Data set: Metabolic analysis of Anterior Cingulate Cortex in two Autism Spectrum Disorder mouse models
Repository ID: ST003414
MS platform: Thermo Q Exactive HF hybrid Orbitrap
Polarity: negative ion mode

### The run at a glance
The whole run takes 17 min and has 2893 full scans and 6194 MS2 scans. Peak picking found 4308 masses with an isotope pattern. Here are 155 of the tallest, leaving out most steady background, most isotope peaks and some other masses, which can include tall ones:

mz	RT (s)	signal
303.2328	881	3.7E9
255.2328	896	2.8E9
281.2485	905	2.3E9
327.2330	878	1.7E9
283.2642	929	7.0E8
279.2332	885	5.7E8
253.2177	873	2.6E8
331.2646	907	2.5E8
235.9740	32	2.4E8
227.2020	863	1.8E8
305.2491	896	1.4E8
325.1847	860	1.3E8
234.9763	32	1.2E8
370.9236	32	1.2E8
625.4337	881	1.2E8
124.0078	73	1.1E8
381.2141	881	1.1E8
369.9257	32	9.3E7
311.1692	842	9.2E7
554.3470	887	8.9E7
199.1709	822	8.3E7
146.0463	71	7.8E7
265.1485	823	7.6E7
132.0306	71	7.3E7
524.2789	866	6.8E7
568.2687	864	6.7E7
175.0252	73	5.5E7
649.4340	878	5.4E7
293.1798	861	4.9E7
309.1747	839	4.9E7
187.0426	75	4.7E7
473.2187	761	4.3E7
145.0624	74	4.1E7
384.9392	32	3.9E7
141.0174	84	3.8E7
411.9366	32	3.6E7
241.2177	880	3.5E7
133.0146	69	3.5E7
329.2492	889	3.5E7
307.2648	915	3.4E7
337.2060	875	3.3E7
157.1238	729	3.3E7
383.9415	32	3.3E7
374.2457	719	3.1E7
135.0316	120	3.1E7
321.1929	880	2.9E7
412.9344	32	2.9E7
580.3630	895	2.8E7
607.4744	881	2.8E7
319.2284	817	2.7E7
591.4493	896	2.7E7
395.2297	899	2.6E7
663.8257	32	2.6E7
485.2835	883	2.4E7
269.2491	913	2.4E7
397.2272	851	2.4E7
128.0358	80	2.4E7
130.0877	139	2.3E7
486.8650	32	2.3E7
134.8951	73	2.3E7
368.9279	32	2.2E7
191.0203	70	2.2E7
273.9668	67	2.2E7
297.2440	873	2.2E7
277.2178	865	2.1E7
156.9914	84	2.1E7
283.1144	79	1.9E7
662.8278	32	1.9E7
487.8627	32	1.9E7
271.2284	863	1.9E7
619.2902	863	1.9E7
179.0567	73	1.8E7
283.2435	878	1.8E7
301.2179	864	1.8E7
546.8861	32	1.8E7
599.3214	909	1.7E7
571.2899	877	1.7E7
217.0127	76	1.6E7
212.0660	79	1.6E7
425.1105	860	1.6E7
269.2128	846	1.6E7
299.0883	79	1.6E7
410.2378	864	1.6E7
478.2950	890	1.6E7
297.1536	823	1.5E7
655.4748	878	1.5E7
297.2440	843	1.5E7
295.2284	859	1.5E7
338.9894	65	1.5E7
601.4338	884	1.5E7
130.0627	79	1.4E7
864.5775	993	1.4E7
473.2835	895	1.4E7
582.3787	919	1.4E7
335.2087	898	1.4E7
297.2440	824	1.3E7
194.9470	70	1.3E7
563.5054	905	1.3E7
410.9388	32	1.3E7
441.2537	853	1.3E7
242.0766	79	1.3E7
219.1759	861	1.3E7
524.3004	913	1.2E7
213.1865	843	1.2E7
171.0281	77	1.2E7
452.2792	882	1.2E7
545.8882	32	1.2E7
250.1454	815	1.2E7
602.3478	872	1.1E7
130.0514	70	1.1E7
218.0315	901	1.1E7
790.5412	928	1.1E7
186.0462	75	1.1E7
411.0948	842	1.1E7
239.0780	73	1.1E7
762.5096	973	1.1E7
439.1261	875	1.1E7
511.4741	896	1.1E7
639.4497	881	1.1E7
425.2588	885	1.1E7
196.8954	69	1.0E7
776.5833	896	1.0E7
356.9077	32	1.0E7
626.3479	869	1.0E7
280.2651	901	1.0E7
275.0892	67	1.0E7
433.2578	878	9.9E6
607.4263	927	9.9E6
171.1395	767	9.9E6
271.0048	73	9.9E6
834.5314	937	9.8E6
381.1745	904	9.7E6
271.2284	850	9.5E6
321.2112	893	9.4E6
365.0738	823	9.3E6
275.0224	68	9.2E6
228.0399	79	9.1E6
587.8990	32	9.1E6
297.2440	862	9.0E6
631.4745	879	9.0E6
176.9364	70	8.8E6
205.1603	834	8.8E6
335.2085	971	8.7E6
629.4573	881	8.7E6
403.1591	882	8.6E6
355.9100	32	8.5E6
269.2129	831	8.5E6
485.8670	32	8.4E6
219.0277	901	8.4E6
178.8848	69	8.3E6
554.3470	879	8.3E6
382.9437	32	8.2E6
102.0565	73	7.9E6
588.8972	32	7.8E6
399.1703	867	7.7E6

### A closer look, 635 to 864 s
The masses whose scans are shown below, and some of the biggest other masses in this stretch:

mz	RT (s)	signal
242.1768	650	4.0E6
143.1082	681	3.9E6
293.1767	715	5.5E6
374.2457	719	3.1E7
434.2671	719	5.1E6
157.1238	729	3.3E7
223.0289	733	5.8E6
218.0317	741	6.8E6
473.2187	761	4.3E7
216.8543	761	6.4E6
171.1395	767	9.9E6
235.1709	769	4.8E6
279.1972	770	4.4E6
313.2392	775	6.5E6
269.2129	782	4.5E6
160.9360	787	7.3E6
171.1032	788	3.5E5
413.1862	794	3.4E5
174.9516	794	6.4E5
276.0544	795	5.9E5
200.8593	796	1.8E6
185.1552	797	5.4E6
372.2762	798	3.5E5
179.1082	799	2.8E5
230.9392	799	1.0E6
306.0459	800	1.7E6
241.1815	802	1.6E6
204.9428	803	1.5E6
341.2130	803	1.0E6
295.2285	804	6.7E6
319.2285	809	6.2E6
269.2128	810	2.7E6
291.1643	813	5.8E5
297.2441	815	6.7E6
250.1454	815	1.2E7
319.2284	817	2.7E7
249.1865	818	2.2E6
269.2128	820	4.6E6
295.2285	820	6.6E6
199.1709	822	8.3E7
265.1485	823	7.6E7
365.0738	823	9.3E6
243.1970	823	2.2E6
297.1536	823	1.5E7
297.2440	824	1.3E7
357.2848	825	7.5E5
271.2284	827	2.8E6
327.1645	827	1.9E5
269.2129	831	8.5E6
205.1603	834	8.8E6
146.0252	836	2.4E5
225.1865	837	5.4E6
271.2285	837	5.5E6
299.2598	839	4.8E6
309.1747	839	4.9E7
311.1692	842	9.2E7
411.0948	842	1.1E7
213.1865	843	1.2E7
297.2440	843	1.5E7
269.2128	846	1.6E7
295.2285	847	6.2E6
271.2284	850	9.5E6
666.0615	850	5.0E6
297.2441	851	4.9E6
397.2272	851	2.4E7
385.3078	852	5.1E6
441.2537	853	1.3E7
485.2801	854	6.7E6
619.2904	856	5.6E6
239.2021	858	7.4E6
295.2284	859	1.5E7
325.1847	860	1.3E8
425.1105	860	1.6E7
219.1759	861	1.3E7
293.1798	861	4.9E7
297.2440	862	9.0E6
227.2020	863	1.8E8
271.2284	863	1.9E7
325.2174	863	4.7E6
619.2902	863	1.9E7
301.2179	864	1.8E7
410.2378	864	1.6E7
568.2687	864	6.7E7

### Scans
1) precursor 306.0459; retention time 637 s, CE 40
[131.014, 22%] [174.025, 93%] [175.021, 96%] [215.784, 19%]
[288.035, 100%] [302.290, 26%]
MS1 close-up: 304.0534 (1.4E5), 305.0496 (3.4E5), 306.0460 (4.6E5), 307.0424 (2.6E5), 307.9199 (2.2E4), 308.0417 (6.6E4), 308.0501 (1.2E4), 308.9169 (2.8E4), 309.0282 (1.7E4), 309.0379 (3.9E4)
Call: Formula candidates: C14H10ClFN3O2- 0.69. The first would be C14H11ClFN3O2 as [M-H]-. Mass differences fit H2O to 288.035.

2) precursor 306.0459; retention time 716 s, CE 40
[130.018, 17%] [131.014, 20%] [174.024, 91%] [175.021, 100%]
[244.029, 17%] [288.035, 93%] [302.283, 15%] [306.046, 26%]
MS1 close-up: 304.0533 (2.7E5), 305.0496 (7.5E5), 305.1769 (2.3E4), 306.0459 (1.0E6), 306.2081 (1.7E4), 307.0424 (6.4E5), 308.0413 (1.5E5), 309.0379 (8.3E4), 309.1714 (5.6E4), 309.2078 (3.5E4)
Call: Formula candidates: C14H10ClFN3O2- 0.43. Mass differences fit H2O to 288.035.

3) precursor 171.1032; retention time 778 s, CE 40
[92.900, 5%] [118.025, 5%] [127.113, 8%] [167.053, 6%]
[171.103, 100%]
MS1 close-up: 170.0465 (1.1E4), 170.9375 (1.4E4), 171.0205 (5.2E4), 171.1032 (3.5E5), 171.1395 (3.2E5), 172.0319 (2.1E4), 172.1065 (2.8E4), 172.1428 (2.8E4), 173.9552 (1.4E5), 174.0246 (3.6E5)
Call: Ion formula C9H15O3-; adduct and structure open. The spectrum may be mixed.

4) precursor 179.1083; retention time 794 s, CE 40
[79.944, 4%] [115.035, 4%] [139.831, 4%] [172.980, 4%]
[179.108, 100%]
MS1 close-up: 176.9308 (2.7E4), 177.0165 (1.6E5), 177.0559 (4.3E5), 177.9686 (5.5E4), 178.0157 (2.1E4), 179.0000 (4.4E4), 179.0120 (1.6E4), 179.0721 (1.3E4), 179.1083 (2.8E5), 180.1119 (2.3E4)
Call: Best ion formula, uncertain: C11H15O2-.

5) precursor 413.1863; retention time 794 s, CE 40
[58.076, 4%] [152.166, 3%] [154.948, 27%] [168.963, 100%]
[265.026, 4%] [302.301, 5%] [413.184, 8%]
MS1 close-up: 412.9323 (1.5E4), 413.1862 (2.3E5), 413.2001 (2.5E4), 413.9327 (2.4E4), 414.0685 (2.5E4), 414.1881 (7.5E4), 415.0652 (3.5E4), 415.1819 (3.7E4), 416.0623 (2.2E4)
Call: Formula candidates: C21H34ClN2S2- 0.11.

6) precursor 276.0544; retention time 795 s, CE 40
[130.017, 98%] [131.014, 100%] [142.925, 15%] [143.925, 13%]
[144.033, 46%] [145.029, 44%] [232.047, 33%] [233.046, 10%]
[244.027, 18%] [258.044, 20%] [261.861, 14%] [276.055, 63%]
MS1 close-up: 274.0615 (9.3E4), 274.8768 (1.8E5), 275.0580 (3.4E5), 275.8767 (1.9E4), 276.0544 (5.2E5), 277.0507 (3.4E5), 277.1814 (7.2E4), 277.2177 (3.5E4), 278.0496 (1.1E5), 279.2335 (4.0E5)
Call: Mass differences fit H2O to 258.044, CH4O to 244.027.

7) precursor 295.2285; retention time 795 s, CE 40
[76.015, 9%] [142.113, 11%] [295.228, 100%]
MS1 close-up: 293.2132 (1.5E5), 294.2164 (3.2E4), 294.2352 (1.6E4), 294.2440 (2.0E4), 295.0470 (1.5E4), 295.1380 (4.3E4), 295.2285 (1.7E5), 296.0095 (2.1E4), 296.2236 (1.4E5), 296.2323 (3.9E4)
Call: Ion formula C18H31O3-; adduct and structure open. A better scan would help confirm this.

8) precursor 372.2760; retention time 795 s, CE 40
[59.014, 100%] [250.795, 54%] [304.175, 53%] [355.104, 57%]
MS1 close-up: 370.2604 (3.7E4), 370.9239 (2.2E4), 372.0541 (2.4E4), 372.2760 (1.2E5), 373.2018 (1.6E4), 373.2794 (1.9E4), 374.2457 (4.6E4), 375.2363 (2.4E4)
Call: Best ion formula, uncertain: C20H38NO5-. Some main peaks are unassigned, so the spectrum may be mixed.

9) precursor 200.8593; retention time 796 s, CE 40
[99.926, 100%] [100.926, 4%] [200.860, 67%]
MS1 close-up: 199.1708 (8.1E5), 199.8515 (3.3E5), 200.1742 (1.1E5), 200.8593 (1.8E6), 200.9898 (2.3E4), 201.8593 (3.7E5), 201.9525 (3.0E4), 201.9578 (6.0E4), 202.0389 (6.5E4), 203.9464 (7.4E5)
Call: Reads as inorganic or metal-containing ion. A better scan would help confirm this. Confidence 0.78.

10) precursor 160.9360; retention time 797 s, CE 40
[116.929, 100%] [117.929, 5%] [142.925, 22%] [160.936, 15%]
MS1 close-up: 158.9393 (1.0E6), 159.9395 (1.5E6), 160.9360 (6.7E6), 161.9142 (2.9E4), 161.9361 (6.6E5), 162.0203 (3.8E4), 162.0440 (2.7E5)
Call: Reads as inorganic or metal-containing ion. Confidence 0.80.

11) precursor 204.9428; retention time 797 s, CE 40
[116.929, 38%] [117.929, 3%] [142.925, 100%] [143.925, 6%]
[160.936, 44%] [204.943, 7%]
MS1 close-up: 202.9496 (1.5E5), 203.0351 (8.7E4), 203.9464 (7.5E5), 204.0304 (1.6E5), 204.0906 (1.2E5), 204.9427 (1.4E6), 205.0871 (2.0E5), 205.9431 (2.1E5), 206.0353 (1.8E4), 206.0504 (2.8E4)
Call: Reads as inorganic or metal-containing ion. Confidence 0.80.

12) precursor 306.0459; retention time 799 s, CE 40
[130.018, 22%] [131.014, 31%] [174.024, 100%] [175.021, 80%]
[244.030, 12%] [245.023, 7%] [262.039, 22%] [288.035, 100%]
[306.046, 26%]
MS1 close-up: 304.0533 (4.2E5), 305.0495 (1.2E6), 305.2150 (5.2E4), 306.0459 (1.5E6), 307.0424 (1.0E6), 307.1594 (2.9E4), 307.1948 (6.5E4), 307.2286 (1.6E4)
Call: Mass differences fit H2O to 288.035.

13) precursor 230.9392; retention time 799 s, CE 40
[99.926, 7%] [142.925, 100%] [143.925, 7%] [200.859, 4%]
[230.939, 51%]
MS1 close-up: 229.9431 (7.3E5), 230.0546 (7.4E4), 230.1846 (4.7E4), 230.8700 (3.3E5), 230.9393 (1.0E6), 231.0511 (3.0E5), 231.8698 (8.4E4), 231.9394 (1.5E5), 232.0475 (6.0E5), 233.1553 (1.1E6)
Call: Reads as inorganic or metal-containing ion. Confidence 0.80.

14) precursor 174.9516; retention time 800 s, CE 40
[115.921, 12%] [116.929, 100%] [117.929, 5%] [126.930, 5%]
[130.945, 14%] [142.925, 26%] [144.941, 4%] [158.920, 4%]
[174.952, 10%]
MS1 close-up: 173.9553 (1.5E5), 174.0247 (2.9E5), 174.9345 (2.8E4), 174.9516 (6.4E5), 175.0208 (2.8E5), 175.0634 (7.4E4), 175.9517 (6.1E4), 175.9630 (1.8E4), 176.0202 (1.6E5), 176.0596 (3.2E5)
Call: Reads as inorganic or metal-containing ion. Confidence 0.80.

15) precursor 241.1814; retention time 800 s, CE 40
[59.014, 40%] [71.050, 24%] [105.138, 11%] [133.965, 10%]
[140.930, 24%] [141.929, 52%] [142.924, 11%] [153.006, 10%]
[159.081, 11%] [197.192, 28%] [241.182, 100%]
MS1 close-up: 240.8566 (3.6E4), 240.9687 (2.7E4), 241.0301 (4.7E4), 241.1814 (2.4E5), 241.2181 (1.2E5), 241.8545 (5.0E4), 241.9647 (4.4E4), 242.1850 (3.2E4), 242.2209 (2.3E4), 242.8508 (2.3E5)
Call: Best ion formula, uncertain: C14H25O3-. This ion alone may not settle the call. The spectrum may be mixed.

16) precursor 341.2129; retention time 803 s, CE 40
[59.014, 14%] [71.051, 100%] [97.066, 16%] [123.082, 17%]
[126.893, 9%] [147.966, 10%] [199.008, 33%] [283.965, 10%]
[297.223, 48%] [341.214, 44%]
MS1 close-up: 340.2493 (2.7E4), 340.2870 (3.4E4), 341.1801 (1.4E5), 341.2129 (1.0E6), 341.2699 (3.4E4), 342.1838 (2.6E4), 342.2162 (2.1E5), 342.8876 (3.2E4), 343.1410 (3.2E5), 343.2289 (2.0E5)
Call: C22H29O3-; most likely C22H30O3 as [M-H]-. No structure assigned. Confidence 0.94.

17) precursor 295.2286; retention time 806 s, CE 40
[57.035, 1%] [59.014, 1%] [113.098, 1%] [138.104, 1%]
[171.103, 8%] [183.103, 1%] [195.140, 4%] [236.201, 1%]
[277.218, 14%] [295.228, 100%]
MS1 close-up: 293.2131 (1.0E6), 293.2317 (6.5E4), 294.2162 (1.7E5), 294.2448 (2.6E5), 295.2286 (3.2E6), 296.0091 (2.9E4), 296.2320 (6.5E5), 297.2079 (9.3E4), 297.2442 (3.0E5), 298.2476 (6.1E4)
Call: Ion formula C18H31O3-; adduct and structure open. Confidence 1.00. Class: Fatty Acyls.

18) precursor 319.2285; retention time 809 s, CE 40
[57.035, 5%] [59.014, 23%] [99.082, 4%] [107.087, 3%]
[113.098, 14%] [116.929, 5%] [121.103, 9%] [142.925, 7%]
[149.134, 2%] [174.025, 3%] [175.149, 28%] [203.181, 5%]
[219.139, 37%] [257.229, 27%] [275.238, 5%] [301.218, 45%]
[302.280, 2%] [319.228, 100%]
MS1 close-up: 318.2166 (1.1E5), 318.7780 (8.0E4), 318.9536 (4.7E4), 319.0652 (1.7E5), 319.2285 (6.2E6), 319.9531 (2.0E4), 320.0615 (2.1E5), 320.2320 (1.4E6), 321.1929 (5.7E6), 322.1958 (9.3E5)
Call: A weak lead: FA 20:4;O, C20H32O3, [M-H]-. Confidence 0.67.

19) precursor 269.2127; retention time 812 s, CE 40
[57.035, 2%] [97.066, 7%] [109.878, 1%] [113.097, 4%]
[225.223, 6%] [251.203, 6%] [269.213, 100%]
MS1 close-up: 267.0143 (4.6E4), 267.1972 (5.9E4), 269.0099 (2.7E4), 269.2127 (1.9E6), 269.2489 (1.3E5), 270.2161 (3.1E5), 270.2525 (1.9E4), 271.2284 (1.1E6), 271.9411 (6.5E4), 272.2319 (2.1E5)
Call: Ion formula C16H29O3-; adduct and structure open. Confidence 1.00. Class: Fatty Acyls.

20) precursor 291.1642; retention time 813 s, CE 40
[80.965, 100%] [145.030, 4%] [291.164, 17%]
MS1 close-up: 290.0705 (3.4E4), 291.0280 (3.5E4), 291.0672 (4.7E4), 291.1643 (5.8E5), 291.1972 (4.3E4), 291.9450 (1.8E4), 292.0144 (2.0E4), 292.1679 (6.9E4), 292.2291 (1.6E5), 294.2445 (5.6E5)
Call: Ion formula C14H27O4S-; adduct and structure open. Confidence 0.98.

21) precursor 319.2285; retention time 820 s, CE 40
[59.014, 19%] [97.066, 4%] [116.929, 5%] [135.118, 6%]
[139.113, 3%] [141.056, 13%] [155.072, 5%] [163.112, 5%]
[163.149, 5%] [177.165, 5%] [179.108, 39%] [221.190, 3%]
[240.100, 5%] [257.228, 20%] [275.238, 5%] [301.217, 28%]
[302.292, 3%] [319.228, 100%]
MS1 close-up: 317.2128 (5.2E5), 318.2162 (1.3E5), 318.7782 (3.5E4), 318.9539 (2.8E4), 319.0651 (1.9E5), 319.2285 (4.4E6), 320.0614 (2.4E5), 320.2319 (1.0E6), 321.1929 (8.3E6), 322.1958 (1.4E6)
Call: Tentative: FA 20:4;O (C20H32O3, [M-H]-). Belongs to fatty acid.

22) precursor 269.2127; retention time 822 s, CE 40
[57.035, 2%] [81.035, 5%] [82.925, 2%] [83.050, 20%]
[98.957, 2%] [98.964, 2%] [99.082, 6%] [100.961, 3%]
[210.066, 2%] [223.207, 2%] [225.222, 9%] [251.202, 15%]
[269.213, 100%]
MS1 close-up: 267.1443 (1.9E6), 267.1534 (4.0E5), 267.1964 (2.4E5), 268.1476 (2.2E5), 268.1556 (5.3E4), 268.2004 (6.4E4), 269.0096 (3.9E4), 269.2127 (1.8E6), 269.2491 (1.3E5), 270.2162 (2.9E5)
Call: Ion formula C16H29O3-; adduct and structure open. Confidence 1.00. Class: Fatty Acyls.

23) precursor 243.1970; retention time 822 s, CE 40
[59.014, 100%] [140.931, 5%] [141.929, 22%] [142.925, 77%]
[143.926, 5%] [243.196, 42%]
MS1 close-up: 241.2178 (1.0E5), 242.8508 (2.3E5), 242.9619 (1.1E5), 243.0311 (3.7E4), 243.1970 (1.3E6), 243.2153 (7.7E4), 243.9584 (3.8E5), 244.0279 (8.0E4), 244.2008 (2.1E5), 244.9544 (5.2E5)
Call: Ion formula C14H27O3-; adduct and structure open. Confidence 0.94. Class: Fatty Acyls.

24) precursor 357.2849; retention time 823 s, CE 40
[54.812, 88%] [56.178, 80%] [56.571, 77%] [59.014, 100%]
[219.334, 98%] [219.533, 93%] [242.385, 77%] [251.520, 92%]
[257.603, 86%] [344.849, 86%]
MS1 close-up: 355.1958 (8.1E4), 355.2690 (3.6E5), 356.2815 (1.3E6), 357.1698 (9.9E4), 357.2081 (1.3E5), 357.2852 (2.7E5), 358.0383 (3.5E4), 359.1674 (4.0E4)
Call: Ion formula C20H38NO4-; adduct and structure open. What was isolated is the M+1 isotope of that ion.

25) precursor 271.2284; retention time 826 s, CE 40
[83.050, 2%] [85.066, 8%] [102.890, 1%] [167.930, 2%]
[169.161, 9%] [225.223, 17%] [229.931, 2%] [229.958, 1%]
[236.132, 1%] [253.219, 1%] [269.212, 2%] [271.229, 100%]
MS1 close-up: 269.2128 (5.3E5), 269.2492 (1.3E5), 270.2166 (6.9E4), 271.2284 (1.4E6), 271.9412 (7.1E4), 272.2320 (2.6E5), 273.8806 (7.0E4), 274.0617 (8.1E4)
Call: Ion formula C16H31O3-; adduct and structure open. Confidence 1.00. Class: Fatty Acyls.

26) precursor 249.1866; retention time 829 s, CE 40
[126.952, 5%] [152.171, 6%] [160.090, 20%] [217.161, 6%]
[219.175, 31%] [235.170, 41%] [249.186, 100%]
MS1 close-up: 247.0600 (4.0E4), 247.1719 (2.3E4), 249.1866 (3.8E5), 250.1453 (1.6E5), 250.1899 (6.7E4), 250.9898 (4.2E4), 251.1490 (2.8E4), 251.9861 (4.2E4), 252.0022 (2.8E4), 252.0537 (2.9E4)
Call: C16H25O2-; most likely C16H26O2 as [M-H]-. No structure assigned. Confidence 0.99. Class: Benzene and substituted derivatives.
Possible structures for C16H26O2 [M-H]- (probability): 2,6-ditert-butyl-4-(methoxymethyl)phenol, COCc1cc(C(C)(C)C)c(O)c(C(C)(C)C)c1: 0.24; 4-(methoxymethyl)-2,6-bis(2-methylpropyl)phenol, COCc1cc(CC(C)C)c(O)c(CC(C)C)c1: 0.06; Cc1cc(C(C)(C)CC(C)(C)C)cc(CO)c1O: 0.06; 2,6-di(butan-2-yl)-4-(methoxymethyl)phenol, CCC(C)c1cc(COC)cc(C(C)CC)c1O: 0.04; none of these: 0.60

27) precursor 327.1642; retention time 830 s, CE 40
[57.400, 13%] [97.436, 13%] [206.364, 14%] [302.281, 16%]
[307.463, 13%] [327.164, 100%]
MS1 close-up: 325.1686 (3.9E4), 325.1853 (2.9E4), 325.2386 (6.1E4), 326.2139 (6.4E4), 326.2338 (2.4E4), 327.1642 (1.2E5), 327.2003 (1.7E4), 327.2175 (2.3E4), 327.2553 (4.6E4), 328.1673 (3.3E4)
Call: Ion formula C17H27O4S-; adduct and structure open. A better scan would help confirm this.

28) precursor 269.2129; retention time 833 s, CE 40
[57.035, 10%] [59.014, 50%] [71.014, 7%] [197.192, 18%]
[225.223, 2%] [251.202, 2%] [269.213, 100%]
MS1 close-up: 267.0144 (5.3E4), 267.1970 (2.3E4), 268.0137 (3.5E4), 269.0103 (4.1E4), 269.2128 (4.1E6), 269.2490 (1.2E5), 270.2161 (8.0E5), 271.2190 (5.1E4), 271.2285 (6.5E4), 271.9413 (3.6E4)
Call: Ion formula C16H29O3-; adduct and structure open. Confidence 1.00. Class: Fatty Acyls.

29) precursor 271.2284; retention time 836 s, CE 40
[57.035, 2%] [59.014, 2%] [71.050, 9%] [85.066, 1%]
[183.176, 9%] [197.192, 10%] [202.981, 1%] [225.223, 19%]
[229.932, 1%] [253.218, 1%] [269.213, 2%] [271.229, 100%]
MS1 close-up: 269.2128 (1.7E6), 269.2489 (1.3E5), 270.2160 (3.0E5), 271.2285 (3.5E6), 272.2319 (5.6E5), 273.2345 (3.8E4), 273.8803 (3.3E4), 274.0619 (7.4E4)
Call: Ion formula C16H31O3-; adduct and structure open. Confidence 1.00. Class: Fatty Acyls.

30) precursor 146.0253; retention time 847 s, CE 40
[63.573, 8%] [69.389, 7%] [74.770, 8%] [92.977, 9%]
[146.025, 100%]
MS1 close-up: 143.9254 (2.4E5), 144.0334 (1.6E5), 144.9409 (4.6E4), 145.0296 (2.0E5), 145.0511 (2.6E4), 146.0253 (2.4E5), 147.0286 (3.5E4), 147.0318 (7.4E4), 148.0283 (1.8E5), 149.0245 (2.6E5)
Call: Best ion formula, uncertain: C8H4NO2-. A better scan would help confirm this.

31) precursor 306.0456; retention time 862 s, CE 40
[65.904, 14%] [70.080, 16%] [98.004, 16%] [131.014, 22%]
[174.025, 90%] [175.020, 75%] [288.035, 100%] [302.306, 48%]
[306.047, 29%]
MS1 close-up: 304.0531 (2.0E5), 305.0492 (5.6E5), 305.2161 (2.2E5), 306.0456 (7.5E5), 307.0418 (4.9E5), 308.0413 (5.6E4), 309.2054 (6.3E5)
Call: Formula candidates: C13H10FN3O3P- 0.14. Mass differences fit H2O to 288.035.

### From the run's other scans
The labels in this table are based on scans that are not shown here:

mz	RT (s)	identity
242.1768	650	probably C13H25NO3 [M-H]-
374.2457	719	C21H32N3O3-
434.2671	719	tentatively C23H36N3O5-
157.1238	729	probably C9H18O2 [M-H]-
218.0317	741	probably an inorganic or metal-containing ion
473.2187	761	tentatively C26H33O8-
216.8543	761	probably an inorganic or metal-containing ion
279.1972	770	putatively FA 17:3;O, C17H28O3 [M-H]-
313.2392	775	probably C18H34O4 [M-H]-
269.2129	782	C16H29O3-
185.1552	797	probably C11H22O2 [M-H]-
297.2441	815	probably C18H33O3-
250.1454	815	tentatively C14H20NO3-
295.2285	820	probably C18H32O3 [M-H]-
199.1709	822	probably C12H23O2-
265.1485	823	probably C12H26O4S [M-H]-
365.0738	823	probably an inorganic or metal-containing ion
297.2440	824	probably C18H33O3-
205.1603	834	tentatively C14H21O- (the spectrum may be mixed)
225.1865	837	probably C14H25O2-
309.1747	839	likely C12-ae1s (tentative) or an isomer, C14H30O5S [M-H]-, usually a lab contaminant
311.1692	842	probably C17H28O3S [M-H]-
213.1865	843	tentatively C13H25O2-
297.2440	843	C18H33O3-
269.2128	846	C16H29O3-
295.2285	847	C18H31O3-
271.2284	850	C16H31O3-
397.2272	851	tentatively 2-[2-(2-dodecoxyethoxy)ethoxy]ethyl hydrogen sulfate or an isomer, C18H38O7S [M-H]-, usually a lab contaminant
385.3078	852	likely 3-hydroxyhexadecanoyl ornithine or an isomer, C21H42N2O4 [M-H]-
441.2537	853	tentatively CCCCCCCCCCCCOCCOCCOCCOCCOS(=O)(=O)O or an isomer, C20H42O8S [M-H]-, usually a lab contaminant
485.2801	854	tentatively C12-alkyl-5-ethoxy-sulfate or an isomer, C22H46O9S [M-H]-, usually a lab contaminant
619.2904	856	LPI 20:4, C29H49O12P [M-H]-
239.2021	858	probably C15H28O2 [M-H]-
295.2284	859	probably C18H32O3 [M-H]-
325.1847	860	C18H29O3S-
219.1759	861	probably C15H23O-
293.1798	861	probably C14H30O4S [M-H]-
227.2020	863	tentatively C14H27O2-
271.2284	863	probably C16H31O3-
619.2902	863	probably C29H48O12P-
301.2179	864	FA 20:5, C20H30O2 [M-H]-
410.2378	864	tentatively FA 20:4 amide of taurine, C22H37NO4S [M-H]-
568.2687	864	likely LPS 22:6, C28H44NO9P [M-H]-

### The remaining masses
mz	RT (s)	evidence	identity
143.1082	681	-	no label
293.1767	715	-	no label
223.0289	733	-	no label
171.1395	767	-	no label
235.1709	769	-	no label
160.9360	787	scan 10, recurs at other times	probably an inorganic or metal-containing ion (perhaps background, or a peak's tail)
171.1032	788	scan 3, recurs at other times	probably C9H15O3- (the spectrum may be mixed) (perhaps background, or a peak's tail)
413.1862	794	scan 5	no label
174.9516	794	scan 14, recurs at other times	probably an inorganic or metal-containing ion (perhaps background, or a peak's tail)
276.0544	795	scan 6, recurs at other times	no label (perhaps background, or a peak's tail)
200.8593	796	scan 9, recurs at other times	probably an inorganic or metal-containing ion (perhaps background, or a peak's tail)
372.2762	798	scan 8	tentatively C20H38NO5- (the spectrum may be mixed)
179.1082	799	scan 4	tentatively C11H15O2-
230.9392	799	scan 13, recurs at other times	probably an inorganic or metal-containing ion (perhaps background, or a peak's tail)
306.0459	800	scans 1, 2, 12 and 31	no label
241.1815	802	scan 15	tentatively C14H25O3- (the spectrum may be mixed)
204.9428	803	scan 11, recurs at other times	probably an inorganic or metal-containing ion (perhaps background, or a peak's tail)
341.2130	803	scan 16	probably C22H30O3 [M-H]-
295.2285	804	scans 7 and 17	probably C18H31O3-
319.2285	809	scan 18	tentatively FA 20:4;O, C20H32O3 [M-H]-
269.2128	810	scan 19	C16H29O3-
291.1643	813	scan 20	C14H27O4S-
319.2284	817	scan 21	tentatively FA 20:4;O or an isomer, C20H32O3 [M-H]-
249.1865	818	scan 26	probably C16H26O2 [M-H]-
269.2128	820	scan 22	C16H29O3-
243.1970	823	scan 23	C14H27O3-
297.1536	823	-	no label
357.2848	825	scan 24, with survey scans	probably an isotope peak of 356.2814
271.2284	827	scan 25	C16H31O3-
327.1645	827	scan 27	probably C17H27O4S-
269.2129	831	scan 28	C16H29O3-
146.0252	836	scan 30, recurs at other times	tentatively C8H4NO2- (perhaps background, or a peak's tail)
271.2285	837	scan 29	C16H31O3-
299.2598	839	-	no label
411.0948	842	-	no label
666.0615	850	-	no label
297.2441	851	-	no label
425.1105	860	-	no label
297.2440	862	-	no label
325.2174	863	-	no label